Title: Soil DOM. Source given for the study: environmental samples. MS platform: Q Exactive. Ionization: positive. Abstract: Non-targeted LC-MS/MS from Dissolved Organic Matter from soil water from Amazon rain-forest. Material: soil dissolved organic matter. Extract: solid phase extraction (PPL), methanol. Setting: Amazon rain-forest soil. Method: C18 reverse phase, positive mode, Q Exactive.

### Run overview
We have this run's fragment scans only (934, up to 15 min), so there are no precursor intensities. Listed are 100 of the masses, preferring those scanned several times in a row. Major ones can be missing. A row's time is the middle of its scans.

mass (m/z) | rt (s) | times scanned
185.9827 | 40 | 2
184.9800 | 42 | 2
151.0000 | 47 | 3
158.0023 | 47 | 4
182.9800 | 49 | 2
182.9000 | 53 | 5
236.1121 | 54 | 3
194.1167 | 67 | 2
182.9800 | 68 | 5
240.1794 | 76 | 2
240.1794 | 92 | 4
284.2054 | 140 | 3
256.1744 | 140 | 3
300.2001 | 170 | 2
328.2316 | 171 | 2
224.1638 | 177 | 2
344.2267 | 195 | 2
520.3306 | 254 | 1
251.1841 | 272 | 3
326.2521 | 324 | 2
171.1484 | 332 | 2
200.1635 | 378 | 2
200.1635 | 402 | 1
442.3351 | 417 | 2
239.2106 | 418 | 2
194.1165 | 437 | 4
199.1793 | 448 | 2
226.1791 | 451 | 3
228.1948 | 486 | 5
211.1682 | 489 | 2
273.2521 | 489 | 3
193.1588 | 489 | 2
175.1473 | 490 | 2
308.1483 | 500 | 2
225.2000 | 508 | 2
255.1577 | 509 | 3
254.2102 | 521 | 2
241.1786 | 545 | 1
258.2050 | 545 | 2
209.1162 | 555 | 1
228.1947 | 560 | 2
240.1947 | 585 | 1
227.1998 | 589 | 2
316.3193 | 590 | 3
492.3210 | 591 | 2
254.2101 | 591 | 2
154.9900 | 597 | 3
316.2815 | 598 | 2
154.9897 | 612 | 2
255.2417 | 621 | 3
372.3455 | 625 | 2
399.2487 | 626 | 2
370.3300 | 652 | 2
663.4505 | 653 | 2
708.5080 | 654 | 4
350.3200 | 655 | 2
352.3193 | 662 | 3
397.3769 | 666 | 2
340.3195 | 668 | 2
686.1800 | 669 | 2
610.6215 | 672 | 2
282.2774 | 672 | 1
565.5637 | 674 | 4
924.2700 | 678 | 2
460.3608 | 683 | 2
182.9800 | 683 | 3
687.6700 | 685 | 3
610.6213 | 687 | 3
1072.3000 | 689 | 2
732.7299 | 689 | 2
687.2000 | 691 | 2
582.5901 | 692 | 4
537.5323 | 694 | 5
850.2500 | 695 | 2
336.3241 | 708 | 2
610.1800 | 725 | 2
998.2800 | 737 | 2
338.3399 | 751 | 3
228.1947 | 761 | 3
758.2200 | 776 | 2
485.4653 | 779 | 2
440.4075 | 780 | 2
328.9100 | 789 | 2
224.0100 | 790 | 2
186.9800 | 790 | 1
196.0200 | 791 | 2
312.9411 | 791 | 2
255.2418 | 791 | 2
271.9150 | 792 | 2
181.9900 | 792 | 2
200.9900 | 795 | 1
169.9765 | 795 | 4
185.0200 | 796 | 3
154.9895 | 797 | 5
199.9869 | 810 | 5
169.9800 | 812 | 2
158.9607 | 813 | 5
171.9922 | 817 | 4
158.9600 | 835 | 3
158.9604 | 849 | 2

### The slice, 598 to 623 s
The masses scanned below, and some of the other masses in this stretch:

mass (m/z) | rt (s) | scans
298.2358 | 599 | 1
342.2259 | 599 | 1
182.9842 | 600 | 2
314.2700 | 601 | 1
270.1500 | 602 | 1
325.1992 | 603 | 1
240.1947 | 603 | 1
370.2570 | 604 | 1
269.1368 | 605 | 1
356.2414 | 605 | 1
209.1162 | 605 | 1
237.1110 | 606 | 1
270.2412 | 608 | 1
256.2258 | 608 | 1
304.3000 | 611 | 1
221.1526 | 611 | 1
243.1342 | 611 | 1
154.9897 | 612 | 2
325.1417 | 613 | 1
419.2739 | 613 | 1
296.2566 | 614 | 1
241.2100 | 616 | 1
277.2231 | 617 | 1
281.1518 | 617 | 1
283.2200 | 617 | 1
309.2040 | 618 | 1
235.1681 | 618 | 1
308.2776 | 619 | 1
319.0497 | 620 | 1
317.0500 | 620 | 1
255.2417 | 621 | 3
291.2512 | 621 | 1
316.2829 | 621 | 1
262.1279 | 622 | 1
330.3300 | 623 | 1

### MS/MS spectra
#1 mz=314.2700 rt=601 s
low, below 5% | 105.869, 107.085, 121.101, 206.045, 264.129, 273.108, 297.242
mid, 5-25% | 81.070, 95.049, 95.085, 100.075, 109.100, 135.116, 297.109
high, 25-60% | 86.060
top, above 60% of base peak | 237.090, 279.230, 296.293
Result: Small ions: 109.100 C8H13+, 100.075 C5H10NO+, 95.085 C7H11+, 95.049 C6H7O+, 86.060 C4H8NO+, 81.070 C6H9+. No confident formula. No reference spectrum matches.

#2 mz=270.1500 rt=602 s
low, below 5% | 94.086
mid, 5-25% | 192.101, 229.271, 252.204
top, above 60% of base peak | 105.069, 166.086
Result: Small ions: 166.086 C9H12NO2+, 105.069 C8H9+. Formula candidates: C14H24NO2S+ 0.26. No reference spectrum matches.

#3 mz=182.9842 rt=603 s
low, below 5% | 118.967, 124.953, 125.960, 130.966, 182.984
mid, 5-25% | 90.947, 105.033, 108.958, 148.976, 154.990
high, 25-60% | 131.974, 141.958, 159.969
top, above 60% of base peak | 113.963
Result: Likely inorganic or metal-containing ion.

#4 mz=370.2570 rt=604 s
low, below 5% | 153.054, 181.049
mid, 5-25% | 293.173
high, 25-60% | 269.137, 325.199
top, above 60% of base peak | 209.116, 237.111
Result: Best ion formula, uncertain: C20H36NO5+.
Peaks:
209.116: C12H17O3+
269.137: C14H21O5+
293.173: C17H25O4+
325.199: C18H29O5+

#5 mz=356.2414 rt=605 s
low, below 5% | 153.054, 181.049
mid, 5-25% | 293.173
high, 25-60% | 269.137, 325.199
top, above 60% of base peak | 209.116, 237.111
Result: Best ion formula, uncertain: C19H34NO5+. Another ion of the same compound would help confirm this.
Peaks:
209.116: C12H17O3+
269.137: C14H21O5+
293.173: C17H25O4+
325.199: C18H29O5+

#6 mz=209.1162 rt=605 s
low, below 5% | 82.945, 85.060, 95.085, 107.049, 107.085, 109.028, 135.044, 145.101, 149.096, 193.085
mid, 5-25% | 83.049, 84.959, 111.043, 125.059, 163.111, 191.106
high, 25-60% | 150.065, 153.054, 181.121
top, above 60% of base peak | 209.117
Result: Ion formula C12H17O3+; adduct and structure open.
Peaks:
83.049: C5H7O+
95.085: C7H11+
107.049: C7H7O+
107.085: C8H11+
109.028: C6H5O2+
111.043: C6H7O2+
125.059: C7H9O2+
135.044: C8H7O2+
145.101: C11H13+
149.096: C10H13O+
153.054: C8H9O3+
163.111: C11H15O+
181.121: C11H17O2+
191.106: C12H15O2+
193.085: C11H13O3+
209.117: precursor

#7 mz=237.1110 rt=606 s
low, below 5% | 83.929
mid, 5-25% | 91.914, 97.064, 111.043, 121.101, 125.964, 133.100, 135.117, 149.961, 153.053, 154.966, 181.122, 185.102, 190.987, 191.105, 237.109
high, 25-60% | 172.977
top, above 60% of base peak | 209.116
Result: Ion formula C13H17O4+; adduct and structure open.
Peaks:
97.064: C6H9O+
111.043: C6H7O2+
121.101: C9H13+
133.100: C10H13+
135.117: C10H15+
153.053: C8H9O3+
181.122: C11H17O2+
191.105: C12H15O2+
209.116: C12H17O3+
237.109: precursor

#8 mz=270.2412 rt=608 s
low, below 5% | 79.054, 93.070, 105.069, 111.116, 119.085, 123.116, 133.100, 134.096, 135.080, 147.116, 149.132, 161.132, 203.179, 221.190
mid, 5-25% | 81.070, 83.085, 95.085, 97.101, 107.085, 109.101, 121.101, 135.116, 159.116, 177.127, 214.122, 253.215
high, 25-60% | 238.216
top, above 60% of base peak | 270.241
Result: Likely formula C16H31NO2 ([M+H]+, ion C16H32NO2+).
Structure candidates for C16H31NO2 [M+H]+, most likely first:
COC(=O)CCCCCCCC=CCCCCCN (in silico) 0.11
other 0.89
Peaks:
79.054: C6H7+
81.070: C6H9+
83.085: C6H11+
93.070: C7H9+
95.085: C7H11+
97.101: C7H13+
105.069: C8H9+
107.085: C8H11+
109.101: C8H13+
111.116: C8H15+
119.085: C9H11+
121.101: C9H13+
123.116: C9H15+
133.100: C10H13+
134.096: C9H12N+
135.080: C9H11O+
135.116: C10H15+
147.116: C11H15+
203.179: C15H23+
221.190: C15H25O+
238.216: C15H28NO+
253.215: C16H29O2+
270.241: precursor

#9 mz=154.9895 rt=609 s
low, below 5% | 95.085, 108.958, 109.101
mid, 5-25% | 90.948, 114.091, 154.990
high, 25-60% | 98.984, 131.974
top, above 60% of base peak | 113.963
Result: Likely inorganic or metal-containing ion.

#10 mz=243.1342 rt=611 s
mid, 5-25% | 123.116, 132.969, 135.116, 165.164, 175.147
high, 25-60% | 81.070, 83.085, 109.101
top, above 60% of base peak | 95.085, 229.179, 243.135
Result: Ion formula C14H20NaO2+; adduct and structure open. Another ion of the same compound would help confirm this.
Peaks:
81.070: C6H9+
83.085: C6H11+
95.085: C7H11+
109.101: C8H13+
123.116: C9H15+
135.116: C10H15+
175.147: C13H19+
243.135: precursor

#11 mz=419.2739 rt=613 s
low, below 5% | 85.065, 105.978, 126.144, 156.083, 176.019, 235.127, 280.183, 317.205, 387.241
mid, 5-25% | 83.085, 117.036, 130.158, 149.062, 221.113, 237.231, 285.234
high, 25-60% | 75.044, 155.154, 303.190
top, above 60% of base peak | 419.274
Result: Small ions: 155.154 C9H19N2+, 130.158 C8H20N+, 85.065 C5H9O+, 83.085 C6H11+, 75.044 C3H7O2+. Formula candidates: C20H39N2O7+ 0.24. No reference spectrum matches.

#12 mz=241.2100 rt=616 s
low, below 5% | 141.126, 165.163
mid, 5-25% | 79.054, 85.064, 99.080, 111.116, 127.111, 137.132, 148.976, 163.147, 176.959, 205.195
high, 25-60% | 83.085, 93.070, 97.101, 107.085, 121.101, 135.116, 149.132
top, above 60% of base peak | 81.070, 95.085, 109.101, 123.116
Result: No confident formula. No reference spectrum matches.

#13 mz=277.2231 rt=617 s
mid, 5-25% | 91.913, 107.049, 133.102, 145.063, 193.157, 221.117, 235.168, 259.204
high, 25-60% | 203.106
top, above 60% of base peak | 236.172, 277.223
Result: Ion formula C15H30N2NaO+; adduct and structure open. Another ion of the same compound would help confirm this. Much of the strong signal is not assigned to this ion.

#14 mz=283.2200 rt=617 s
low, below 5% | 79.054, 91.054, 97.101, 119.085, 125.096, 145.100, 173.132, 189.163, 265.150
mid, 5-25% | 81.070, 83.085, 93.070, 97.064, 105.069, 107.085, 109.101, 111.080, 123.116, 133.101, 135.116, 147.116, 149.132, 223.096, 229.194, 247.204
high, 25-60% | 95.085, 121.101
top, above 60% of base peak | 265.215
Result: Small ions: 149.132 C11H17+, 135.116 C10H15+, 123.116 C9H15+, 121.101 C9H13+, 109.101 C8H13+, 107.085 C8H11+, 95.085 C7H11+, 93.070 C7H9+, 83.085 C6H11+, 81.070 C6H9+. No confident formula. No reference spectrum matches.

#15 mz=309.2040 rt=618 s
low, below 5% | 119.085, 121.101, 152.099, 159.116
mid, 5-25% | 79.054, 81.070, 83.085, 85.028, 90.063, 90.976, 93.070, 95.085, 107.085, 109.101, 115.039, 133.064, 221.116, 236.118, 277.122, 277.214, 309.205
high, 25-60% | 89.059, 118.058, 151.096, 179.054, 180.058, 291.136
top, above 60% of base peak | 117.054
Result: Best ion formula, uncertain: C18H29O4+. A better scan would help confirm this.
Peaks:
79.054: C6H7+
81.070: C6H9+
83.085: C6H11+
85.028: C4H5O2+
93.070: C7H9+
95.085: C7H11+
107.085: C8H11+
109.101: C8H13+
115.039: C5H7O3+
117.054: C5H9O3+
119.085: C9H11+
121.101: C9H13+
133.064: C9H9O+
151.096: C6H15O4+
159.116: C12H15+
221.116: C13H17O3+
309.205: precursor

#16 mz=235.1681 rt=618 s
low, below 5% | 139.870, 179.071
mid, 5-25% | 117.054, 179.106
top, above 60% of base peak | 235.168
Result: Likely formula C15H22O2 ([M+H]+, ion C15H23O2+).
Peaks:
179.106: C11H15O2+
235.168: precursor

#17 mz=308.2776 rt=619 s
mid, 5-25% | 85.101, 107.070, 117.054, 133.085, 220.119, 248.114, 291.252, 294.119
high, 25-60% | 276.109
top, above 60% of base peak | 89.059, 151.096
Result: Tentatively 2-[2-(2-decoxyethoxy)ethoxy]ethanol, CCCCCCCCCCOCCOCCOCCO or a related isomer (C16H34O4, [M+NH4]+). Likely class: Organooxygen compounds.
Peaks:
85.101: C6H13+
107.070: C4H11O3+
117.054: C5H9O3+
151.096: C6H15O4+
291.252: C16H35O4+

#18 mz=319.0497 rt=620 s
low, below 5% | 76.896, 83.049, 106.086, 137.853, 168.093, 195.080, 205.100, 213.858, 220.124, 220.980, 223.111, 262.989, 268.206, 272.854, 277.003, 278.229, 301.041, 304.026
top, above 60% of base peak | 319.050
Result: Probably not a sample metabolite as such: calcium adduct ion, CaC14H16N2O2Cl+.

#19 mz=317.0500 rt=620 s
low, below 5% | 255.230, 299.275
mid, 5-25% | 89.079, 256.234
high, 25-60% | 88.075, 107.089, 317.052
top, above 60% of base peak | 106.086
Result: Small ions: 106.086 C4H12NO2+, 88.075 C4H10NO+. No confident formula. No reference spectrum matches.

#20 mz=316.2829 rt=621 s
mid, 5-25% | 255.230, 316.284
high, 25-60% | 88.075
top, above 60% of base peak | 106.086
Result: [M+H]+ of C18H37NO3; probably N,N-bis(2-hydroxyethyl)tetradecanamide, CCCCCCCCCCCCCC(=O)N(CCO)CCO or a near isomer. Likely class: Fatty Acyls.
Peaks:
88.075: C4H10NO+
106.086: C4H12NO2+
255.230: C16H31O2+
316.284: precursor

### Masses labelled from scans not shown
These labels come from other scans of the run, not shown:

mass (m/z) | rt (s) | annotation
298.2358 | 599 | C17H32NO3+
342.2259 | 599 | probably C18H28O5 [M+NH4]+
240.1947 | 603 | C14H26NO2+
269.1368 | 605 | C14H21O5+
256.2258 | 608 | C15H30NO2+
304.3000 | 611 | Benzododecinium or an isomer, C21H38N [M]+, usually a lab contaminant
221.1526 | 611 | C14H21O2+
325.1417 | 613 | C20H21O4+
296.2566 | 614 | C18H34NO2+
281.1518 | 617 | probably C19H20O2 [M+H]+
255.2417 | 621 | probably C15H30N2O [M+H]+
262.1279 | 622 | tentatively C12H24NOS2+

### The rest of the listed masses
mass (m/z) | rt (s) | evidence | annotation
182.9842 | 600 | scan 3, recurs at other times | probably an inorganic or metal-containing ion (perhaps background, or a peak's tail)
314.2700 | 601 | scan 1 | unassigned
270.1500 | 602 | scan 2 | unassigned
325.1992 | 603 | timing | probably [M+H]+ of the molecule that gives 342.2259 (C18H28O5)
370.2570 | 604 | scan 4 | tentatively C20H36NO5+
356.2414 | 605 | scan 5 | tentatively C19H34NO5+
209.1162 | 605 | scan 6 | C12H17O3+
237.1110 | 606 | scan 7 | C13H17O4+
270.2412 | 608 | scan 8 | probably C16H31NO2 [M+H]+
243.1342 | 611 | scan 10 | probably C14H20NaO2+
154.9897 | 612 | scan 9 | probably an inorganic or metal-containing ion
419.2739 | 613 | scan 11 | unassigned
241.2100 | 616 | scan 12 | unassigned
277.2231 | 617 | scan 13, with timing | probably [M+Na]+ of the molecule that gives 255.2417 (C15H30N2O)
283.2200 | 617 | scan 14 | unassigned
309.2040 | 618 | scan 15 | tentatively C18H29O4+
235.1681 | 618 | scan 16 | probably C15H22O2 [M+H]+
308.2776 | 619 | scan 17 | tentatively 2-[2-(2-decoxyethoxy)ethoxy]ethanol or an isomer, C16H34O4 [M+NH4]+, usually a lab contaminant
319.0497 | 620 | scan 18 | probably a calcium adduct ion
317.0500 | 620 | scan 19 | unassigned
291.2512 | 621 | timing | probably [M+H]+ of the molecule that gives 308.2776 (tentatively 2-[2-(2-decoxyethoxy)ethoxy]ethanol or an isomer), usually a lab contaminant
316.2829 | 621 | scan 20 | likely N,N-bis(2-hydroxyethyl)tetradecanamide or an isomer, C18H37NO3 [M+H]+, usually a lab contaminant
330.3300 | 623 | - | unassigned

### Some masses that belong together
- At 599 s, 2 masses probably come from one molecule, C18H28O5: 342.2259 [M+NH4]+ and 325.1992 [M+H]+.
- At 619 s, 2 masses probably come from one molecule, tentatively 2-[2-(2-decoxyethoxy)ethoxy]ethanol or an isomer (C16H34O4), usually a lab contaminant: 308.2776 [M+NH4]+ and 291.2512 [M+H]+.
- At 621 s, 2 masses probably come from one molecule, C15H30N2O: 255.2417 [M+H]+ and 277.2231 [M+Na]+.